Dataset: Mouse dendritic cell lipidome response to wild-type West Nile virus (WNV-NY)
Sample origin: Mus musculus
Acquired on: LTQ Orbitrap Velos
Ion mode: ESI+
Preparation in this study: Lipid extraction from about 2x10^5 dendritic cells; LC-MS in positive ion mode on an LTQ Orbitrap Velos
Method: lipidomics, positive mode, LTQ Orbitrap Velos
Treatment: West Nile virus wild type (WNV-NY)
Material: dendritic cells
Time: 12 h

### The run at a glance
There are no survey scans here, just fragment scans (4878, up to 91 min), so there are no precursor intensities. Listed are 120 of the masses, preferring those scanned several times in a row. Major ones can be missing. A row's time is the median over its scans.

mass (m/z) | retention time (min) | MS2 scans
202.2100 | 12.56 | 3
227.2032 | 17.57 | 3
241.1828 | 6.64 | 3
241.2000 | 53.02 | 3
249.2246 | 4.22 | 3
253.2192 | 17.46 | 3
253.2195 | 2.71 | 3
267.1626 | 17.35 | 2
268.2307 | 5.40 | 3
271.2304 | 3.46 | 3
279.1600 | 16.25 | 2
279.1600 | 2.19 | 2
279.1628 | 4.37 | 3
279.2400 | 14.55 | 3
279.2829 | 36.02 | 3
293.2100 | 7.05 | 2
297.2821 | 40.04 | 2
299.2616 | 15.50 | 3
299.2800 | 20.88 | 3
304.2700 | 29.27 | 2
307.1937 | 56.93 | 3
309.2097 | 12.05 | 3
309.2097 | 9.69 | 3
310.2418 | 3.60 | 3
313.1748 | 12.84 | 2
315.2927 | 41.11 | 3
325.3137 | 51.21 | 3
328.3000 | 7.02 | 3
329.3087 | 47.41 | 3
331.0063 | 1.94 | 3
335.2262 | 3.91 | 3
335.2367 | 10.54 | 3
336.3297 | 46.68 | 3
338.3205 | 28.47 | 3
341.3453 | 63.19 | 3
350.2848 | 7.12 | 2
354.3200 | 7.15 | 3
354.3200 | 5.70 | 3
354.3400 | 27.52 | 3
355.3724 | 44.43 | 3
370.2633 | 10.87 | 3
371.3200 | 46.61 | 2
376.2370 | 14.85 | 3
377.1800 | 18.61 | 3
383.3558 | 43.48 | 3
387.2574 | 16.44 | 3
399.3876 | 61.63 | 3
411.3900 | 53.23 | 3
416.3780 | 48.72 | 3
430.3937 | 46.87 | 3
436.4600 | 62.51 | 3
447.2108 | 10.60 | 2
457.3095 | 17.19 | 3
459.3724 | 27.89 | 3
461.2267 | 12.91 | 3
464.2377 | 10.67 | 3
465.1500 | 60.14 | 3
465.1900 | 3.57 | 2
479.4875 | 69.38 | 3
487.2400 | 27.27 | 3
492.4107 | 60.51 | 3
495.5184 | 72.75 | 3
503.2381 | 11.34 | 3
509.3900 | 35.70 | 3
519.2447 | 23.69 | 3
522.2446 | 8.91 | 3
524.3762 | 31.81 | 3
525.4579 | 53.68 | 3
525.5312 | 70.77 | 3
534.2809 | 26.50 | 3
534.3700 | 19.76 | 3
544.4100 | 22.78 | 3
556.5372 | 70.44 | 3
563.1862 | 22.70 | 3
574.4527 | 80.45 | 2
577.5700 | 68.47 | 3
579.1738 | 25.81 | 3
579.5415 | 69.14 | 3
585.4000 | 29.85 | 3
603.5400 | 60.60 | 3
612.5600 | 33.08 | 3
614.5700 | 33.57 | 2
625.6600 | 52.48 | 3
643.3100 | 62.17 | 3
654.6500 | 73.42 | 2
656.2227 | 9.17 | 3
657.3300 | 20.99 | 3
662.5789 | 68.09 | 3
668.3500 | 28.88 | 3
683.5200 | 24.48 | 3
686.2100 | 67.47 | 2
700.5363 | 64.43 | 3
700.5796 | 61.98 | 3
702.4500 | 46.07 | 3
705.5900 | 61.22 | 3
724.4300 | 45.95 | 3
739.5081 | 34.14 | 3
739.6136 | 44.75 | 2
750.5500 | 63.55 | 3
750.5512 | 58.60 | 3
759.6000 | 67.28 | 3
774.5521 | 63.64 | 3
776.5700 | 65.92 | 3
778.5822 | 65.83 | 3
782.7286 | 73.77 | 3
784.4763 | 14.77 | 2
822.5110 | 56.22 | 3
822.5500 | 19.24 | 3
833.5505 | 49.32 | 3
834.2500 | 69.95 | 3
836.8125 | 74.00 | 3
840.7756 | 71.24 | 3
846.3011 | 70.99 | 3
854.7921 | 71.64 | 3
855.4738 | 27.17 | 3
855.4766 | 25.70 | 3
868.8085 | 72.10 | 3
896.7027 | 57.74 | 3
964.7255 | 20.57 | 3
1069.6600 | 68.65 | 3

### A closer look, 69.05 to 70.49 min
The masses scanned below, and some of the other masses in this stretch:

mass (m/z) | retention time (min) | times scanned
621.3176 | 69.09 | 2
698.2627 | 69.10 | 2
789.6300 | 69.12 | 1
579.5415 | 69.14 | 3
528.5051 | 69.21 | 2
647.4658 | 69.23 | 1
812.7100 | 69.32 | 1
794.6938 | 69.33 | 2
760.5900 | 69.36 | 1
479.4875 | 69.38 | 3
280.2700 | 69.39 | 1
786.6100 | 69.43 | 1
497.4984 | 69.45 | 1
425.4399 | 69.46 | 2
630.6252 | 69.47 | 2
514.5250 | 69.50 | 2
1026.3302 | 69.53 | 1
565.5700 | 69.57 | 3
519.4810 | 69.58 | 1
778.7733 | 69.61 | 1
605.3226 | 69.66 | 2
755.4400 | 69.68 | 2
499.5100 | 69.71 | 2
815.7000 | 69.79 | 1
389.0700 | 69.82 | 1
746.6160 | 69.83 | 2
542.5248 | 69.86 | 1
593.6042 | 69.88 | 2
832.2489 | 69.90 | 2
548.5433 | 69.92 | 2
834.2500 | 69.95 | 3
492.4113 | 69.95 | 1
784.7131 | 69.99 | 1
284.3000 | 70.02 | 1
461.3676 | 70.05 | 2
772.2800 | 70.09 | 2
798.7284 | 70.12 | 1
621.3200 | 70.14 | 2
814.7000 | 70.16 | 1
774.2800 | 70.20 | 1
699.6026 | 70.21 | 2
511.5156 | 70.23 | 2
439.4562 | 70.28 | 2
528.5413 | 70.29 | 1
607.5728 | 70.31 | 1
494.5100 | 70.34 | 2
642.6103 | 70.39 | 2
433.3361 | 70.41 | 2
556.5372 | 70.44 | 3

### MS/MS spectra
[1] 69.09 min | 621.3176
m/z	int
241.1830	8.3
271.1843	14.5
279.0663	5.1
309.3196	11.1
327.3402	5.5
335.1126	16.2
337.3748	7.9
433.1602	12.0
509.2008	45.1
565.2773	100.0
Ion formula C33H51O7P2+; adduct and structure open. This scan alone may not settle the call. Some main peaks are unassigned, so the spectrum may be mixed.

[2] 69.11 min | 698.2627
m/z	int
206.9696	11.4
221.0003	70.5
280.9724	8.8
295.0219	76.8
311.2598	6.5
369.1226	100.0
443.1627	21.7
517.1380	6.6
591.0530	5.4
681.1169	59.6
Likely siloxane background ion. This scan alone may not settle the call.

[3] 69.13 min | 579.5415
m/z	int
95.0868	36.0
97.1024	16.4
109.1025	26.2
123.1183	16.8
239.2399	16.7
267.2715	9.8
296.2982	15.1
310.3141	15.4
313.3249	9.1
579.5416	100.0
Tentative composition C37H71O4+.
Peaks: 95.0868 C7H11+; 97.1024 C7H13+; 109.1025 C8H13+; 123.1183 C9H15+; 239.2399 C16H31O+; 267.2715 C18H35O+; 579.5416 precursor

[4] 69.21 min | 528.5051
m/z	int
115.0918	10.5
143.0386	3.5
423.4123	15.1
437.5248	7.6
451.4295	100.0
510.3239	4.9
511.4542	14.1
Tentative composition C32H66NO4+. This scan alone may not settle the call. Some main peaks are unassigned, so the spectrum may be mixed.

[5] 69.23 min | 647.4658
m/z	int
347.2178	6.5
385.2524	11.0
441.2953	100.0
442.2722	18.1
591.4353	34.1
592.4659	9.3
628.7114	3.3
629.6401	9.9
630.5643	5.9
Likely Irgafos 168, CC(C)(C)c1ccc(OP(Oc2ccc(C(C)(C)C)cc2C(C)(C)C)Oc2ccc(C(C)(C)C)cc2C(C)(C)C)c(C(C)(C)C)c1 (C42H63O3P, [M+H]+).
Ranked candidates for C42H63O3P [M+H]+: 0.77 Irgafos 168, CC(C)(C)c1ccc(OP(Oc2ccc(C(C)(C)C)cc2C(C)(C)C)Oc2ccc(C(C)(C)C)cc2C(C)(C)C)c(C(C)(C)C)c1; 0.23 none of these

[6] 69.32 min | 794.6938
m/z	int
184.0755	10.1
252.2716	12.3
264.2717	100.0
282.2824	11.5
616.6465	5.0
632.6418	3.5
C48H92NO7+; most likely C48H93NO8 as [M+H-H2O]+. No structure assigned.
Peaks: 252.2716 C17H34N+; 264.2717 C18H34N+; 282.2824 C18H36NO+; 616.6465 C42H82NO+ (loss of C6H10O6)

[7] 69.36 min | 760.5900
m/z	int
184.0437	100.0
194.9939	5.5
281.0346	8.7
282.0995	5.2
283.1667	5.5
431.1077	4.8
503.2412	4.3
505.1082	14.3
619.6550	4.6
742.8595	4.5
A weak lead: PA 39:2, C42H79O8P, [M+NH4]+.

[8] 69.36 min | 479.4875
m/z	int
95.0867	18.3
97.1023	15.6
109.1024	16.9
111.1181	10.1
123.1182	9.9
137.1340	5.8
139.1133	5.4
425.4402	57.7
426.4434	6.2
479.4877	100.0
Tentative composition C32H63O2+.
Peaks: 95.0867 C7H11+; 97.1023 C7H13+; 109.1024 C8H13+; 111.1181 C8H15+; 123.1182 C9H15+; 137.1340 C10H17+; 139.1133 C9H15O+; 425.4402 C28H57O2+ (loss of C4H6); 479.4877 precursor

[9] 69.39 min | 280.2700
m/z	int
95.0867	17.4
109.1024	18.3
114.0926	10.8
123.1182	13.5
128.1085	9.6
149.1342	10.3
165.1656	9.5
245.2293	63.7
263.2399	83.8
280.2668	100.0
No formula scored well. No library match.

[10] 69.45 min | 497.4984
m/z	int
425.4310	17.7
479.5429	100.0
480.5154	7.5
Tentative composition C32H65O3+. This scan alone may not settle the call. Some main peaks are unassigned, so the spectrum may be mixed.

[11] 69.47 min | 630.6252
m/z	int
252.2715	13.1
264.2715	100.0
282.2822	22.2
Lipid: Cer 18:1;O2/24:1 (C42H81NO3, [M+H-H2O]+). Double-bond positions are not determined.
Peaks: 252.2715 C17H34N+; 264.2715 C18H34N+; 282.2822 C18H36NO+

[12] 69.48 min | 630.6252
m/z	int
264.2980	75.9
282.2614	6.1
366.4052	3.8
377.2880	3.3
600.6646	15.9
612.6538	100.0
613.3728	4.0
Ion formula C42H80NO2+; adduct and structure open. This scan alone may not settle the call. Some main peaks are unassigned, so the spectrum may be mixed.

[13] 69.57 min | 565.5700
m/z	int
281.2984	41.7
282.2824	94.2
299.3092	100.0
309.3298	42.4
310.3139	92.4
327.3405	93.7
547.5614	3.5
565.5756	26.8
[M+H]+ of C36H72N2O2; probably N-[2-(hexadecanoylamino)ethyl]octadecanamide, CCCCCCCCCCCCCCCCCC(=O)NCCNC(=O)CCCCCCCCCCCCCCC or a near isomer. Class: Fatty Acyls.
Peaks: 281.2984 C18H37N2+; 282.2824 C18H36NO+; 299.3092 C18H39N2O+; 309.3298 C20H41N2+; 310.3139 C20H40NO+; 327.3405 C20H43N2O+; 565.5756 precursor

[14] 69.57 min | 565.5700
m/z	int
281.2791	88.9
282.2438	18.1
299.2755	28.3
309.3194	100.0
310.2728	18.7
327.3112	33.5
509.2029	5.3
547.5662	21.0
Tentatively N-[2-(hexadecanoylamino)ethyl]octadecanamide, CCCCCCCCCCCCCCCCCC(=O)NCCNC(=O)CCCCCCCCCCCCCCC or a related isomer (C36H72N2O2, [M+H]+). This scan alone may not settle the call.
Peaks: 282.2438 C17H32NO2+; 309.3194 C21H41O+; 547.5662 C36H71N2O+ (loss of H2O)

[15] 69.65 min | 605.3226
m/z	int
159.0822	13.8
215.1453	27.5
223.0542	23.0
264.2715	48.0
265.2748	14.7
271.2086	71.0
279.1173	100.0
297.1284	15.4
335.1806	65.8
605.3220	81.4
Tentatively Bis (2,4-di-tert-butylphenyl) pentaerythritol diphosphite, CC(C)(C)c1ccc(OP2OCC3(CO2)COP(Oc2ccc(C(C)(C)C)cc2C(C)(C)C)OC3)c(C(C)(C)C)c1 (C33H50O6P2, [M+H]+). This scan alone may not settle the call.
Ranked candidates for C33H50O6P2 [M+H]+: 0.67 Bis (2,4-di-tert-butylphenyl) pentaerythritol diphosphite, CC(C)(C)c1ccc(OP2OCC3(CO2)COP(Oc2ccc(C(C)(C)C)cc2C(C)(C)C)OC3)c(C(C)(C)C)c1; 0.33 none of these
Peaks: 159.0822 C11H11O+; 215.1453 C15H19O+; 271.2086 C19H27O+; 605.3220 precursor

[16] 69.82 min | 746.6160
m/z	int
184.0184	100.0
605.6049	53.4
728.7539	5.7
Formula candidates: C42H85NO7P+ 0.12. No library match.

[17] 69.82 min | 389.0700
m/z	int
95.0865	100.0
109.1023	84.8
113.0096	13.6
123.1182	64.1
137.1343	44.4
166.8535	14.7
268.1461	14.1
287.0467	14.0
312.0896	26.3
Formula candidates: C14H17N2O9S+ 0.14; C13H18N4O6PS+ 0.09. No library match.

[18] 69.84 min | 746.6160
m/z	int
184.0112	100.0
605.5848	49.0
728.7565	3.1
Formula candidates: C42H85NO7P+ 0.17. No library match.

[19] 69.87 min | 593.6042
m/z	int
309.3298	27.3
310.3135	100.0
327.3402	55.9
[M+H]+ of C38H76N2O2; probably CCCCCCCCCCCCCCCCCC(=O)NCCNC(=O)CCCCCCCCCCCCCCCCC or a near isomer.
Peaks: 309.3298 C20H41N2+; 310.3135 C20H40NO+; 327.3402 C20H43N2O+

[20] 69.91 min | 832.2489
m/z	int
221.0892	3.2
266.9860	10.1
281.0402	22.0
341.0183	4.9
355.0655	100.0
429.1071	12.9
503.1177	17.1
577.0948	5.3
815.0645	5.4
Likely siloxane background ion. This scan alone may not settle the call.

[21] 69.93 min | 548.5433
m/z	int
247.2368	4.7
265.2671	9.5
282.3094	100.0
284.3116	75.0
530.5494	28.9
Ion formula C36H70NO2+; adduct and structure open. This scan alone may not settle the call. Some main peaks are unassigned, so the spectrum may be mixed.

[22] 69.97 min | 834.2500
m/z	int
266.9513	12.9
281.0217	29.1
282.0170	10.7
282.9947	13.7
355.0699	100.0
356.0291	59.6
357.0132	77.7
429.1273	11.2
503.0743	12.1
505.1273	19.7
Likely siloxane background ion. This scan alone may not settle the call.

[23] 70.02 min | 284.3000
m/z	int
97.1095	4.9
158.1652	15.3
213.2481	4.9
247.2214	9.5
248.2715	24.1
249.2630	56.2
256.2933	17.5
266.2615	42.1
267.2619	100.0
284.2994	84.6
Mass differences fit H2O + NH3 to 249.2630. No formula scored well. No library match.

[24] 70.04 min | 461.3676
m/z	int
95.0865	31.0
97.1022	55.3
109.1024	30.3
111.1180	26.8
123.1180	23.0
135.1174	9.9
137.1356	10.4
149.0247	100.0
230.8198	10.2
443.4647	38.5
Tentative composition C29H49O4+. This scan alone may not settle the call.
Ranked candidates for C29H48O4 [M+H]+: 0.08 2-henicosoxycarbonylbenzoic acid, CCCCCCCCCCCCCCCCCCCCCOC(=O)c1ccccc1C(=O)O; 0.05 1-O-decyl 2-O-undecyl benzene-1,2-dicarboxylate, CCCCCCCCCCCOC(=O)c1ccccc1C(=O)OCCCCCCCCCC; 0.87 none of these
Peaks: 95.0865 C7H11+; 97.1022 C7H13+; 109.1024 C8H13+; 111.1180 C8H15+; 123.1180 C9H15+; 135.1174 C10H15+; 137.1356 C10H17+; 149.0247 C8H5O3+

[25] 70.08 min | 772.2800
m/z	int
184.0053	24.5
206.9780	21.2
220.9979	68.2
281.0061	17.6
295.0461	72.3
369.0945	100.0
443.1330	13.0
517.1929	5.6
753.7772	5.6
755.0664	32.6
Likely siloxane background ion. This scan alone may not settle the call.

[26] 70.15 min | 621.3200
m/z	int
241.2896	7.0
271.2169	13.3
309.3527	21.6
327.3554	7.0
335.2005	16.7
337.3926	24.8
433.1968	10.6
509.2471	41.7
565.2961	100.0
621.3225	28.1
C33H51O7P2+; most likely C33H50O7P2 as [M+H]+. No structure assigned. Class: Benzene and substituted derivatives. This scan alone may not settle the call.
Ranked candidates for C33H50O7P2 [M+H]+: 0.29 CC(C)(C)c1ccc(OP2OCC3(CO2)COP(=O)(Oc2ccc(C(C)(C)C)cc2C(C)(C)C)OC3)c(C(C)(C)C)c1; 0.03 CC(C)(C)c1ccc(OP2(=O)OCC3(CO2)COP(=O)(c2ccc(C(C)(C)C)cc2C(C)(C)C)OC3)c(C(C)(C)C)c1 (in silico); 0.68 none of these
Peaks: 241.2896 C17H37+; 309.3527 C22H45+; 433.1968 C20H35O6P2+ (loss of C13H16O); 565.2961 C30H47O6P2+ (loss of C3H4O); 621.3225 precursor

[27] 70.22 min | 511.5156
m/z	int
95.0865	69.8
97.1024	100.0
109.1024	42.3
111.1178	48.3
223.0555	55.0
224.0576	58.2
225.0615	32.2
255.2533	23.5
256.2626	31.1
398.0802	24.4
Tentative composition C33H67O3+. This scan alone may not settle the call.
Ranked candidates for C33H66O3 [M+H]+: 0.14 methyl 32-hydroxydotriacontanoate, COC(=O)CCCCCCCCCCCCCCCCCCCCCCCCCCCCCCCO; 0.05 omega-hydroxytritriacontanoic acid, O=C(O)CCCCCCCCCCCCCCCCCCCCCCCCCCCCCCCCO; 0.81 none of these
Peaks: 95.0865 C7H11+; 97.1024 C7H13+; 109.1024 C8H13+; 111.1178 C8H15+

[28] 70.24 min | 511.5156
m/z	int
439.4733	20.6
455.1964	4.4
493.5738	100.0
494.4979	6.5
Tentative composition C33H67O3+. This scan alone may not settle the call. Some main peaks are unassigned, so the spectrum may be mixed.

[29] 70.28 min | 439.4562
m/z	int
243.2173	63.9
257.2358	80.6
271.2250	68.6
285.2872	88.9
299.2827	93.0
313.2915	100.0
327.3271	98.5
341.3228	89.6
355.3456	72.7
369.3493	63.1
Ion formula C29H59O2+; adduct and structure open. This scan alone may not settle the call. Some main peaks are unassigned, so the spectrum may be mixed.

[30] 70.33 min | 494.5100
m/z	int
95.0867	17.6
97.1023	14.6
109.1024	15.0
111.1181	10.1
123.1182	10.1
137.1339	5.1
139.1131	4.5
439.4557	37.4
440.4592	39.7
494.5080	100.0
By mass alone: 111.1181 C8H15+, 97.1023 C7H13+. No formula scored well. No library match.

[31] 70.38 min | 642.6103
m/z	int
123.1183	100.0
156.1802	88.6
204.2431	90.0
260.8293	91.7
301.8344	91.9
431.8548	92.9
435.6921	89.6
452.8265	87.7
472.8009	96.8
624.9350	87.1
Tentative composition C39H80NO5+.

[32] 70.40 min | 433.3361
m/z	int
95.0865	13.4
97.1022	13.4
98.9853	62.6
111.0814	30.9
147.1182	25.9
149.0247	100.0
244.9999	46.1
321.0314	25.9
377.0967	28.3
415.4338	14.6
By mass alone: 97.1022 C7H13+. No formula scored well. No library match.

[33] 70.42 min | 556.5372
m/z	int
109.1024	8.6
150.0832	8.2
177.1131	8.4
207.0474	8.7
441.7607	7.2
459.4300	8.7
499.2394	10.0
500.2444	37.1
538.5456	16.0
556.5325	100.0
Tentative composition C34H70NO4+. This scan alone may not settle the call.

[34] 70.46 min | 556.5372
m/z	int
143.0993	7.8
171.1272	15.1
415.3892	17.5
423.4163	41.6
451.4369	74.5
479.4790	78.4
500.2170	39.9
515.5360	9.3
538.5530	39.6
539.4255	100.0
Tentative composition C34H70NO4+. This scan alone may not settle the call.

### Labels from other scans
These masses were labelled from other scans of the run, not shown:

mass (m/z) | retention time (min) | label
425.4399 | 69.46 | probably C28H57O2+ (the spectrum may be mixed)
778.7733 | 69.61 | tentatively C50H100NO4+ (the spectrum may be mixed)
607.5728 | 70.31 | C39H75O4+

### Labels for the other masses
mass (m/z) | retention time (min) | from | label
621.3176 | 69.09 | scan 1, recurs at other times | probably C33H51O7P2+ (the spectrum may be mixed) (perhaps background, or a peak's tail)
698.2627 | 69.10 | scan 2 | probably a siloxane background ion
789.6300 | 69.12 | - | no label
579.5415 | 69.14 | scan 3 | tentatively C37H71O4+
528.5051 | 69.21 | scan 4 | tentatively C32H66NO4+ (the spectrum may be mixed)
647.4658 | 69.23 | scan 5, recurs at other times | likely Irgafos 168, C42H63O3P [M+H]+, usually a lab contaminant (perhaps background, or a peak's tail)
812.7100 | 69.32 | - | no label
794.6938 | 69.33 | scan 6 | probably C48H93NO8 [M+H-H2O]+
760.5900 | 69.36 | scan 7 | tentatively PA 39:2, C42H79O8P [M+NH4]+
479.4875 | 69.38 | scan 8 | tentatively C32H63O2+
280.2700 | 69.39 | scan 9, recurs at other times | no label (perhaps background, or a peak's tail)
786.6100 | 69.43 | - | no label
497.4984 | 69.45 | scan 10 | tentatively C32H65O3+ (the spectrum may be mixed)
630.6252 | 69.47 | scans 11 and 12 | Cer 18:1;O2/24:1, C42H81NO3 [M+H-H2O]+
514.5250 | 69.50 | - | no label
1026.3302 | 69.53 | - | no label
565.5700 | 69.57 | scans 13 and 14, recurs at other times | likely N-[2-(hexadecanoylamino)ethyl]octadecanamide or an isomer, C36H72N2O2 [M+H]+, usually a lab contaminant (perhaps background, or a peak's tail)
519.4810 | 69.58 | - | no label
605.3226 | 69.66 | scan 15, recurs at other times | tentatively Bis (2,4-di-tert-butylphenyl) pentaerythritol diphosphite, C33H50O6P2 [M+H]+, usually a lab contaminant (perhaps background, or a peak's tail)
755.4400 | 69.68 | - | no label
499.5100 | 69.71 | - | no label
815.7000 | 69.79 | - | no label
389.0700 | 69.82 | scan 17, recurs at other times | no label (perhaps background, or a peak's tail)
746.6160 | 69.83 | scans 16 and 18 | no label
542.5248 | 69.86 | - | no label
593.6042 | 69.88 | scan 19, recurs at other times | likely CCCCCCCCCCCCCCCCCC(=O)NCCNC(=O)CCCCCCCCCCCCCCCCC or an isomer, C38H76N2O2 [M+H]+, usually a lab contaminant (perhaps background, or a peak's tail)
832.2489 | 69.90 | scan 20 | probably a siloxane background ion
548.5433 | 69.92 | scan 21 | probably C36H70NO2+ (the spectrum may be mixed)
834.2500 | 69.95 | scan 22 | probably a siloxane background ion
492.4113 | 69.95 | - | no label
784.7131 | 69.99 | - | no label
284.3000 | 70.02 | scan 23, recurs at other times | no label (perhaps background, or a peak's tail)
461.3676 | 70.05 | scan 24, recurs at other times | tentatively C29H49O4+ (perhaps background, or a peak's tail)
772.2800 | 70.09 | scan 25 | probably a siloxane background ion
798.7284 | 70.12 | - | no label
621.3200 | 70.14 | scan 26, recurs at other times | probably C33H50O7P2 [M+H]+ (perhaps background, or a peak's tail)
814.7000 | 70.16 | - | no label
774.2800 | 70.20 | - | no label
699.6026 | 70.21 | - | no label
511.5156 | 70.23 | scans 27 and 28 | tentatively C33H67O3+
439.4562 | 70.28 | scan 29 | probably C29H59O2+ (the spectrum may be mixed)
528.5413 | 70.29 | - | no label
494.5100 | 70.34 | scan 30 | no label
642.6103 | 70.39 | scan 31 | tentatively C39H80NO5+
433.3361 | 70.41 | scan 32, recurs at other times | no label (perhaps background, or a peak's tail)
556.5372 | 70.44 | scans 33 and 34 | tentatively C34H70NO4+